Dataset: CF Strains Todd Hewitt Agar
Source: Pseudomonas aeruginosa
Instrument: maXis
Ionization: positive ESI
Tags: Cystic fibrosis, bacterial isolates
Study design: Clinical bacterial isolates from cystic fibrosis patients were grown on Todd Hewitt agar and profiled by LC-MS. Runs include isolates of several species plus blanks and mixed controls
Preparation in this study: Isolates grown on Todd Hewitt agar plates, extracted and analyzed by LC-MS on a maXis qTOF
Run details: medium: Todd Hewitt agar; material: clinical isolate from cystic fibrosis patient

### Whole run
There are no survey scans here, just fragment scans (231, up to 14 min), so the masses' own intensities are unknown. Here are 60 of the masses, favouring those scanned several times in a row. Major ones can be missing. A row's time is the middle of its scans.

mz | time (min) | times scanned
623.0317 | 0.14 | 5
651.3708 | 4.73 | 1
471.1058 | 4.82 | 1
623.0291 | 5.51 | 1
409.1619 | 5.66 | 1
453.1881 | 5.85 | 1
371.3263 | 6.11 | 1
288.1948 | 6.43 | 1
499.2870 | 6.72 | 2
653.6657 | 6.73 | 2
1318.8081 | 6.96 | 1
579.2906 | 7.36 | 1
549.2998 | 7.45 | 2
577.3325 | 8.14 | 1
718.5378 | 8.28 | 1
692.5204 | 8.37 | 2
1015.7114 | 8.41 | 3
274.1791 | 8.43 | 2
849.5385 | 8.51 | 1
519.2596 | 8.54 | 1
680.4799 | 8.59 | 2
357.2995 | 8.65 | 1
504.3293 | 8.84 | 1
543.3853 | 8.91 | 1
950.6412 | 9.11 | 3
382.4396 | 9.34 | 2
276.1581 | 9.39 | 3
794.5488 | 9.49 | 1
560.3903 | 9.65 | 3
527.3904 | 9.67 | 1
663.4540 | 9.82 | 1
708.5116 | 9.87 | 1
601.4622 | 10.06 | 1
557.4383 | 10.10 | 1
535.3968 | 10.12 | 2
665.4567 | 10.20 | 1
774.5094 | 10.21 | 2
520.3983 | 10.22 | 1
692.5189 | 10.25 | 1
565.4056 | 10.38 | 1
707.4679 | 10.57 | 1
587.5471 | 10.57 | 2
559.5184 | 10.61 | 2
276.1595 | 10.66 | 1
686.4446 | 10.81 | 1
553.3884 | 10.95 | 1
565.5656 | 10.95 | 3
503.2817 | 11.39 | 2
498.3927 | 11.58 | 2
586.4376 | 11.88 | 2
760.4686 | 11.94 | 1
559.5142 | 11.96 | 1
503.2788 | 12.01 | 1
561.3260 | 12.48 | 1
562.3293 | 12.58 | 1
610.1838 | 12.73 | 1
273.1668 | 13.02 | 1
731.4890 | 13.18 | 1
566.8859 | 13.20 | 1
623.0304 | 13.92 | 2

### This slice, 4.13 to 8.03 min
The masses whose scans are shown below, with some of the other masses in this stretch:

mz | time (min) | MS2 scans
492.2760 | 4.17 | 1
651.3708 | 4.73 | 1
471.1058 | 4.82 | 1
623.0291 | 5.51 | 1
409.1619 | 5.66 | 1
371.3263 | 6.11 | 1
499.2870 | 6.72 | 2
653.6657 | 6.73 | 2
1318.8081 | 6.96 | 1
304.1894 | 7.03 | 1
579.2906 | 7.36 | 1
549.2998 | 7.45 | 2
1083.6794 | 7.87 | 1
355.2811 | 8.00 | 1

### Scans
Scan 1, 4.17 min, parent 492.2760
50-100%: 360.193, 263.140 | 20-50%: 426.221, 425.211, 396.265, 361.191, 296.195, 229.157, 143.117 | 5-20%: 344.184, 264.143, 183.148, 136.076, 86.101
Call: Low-mass fragments fit 136.076 C8H10NO+.

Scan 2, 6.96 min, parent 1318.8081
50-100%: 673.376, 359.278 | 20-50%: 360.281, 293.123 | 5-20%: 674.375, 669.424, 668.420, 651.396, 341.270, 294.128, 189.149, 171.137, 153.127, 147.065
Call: Ion formula probably C64H120NO26+. This ion alone may not settle the call. (p = 0.80)

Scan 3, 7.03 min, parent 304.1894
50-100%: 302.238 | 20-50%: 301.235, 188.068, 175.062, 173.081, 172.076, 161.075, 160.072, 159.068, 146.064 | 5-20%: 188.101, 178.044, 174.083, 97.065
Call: Ion formula probably C18H26NO3+. This spectrum alone may not be enough to confirm it. Some main peaks are unassigned, so the spectrum may be mixed.

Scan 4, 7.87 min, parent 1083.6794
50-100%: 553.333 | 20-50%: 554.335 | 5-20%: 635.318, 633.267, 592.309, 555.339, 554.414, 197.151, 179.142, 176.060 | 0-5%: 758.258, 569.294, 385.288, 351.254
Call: Ion formula probably C56H100NaO18+. This ion alone may not settle the call. Some main peaks are unassigned, so the spectrum may be mixed.

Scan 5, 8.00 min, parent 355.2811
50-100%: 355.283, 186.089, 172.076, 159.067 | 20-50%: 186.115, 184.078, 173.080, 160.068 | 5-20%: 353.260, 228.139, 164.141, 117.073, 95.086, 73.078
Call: Low-mass fragments fit 95.086 C7H11+.

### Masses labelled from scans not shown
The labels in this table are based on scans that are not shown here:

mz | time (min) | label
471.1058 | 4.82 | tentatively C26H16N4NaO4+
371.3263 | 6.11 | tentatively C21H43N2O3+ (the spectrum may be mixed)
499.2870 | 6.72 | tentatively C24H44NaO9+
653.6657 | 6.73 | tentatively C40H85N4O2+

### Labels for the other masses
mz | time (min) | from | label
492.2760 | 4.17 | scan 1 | unlabelled
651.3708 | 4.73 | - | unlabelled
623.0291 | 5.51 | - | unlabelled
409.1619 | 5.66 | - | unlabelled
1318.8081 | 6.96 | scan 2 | tentatively C64H120NO26+
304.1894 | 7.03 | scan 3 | tentatively C18H26NO3+ (the spectrum may be mixed)
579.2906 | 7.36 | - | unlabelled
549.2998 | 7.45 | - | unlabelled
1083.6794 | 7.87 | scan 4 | tentatively C56H100NaO18+ (the spectrum may be mixed)
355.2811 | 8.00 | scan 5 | unlabelled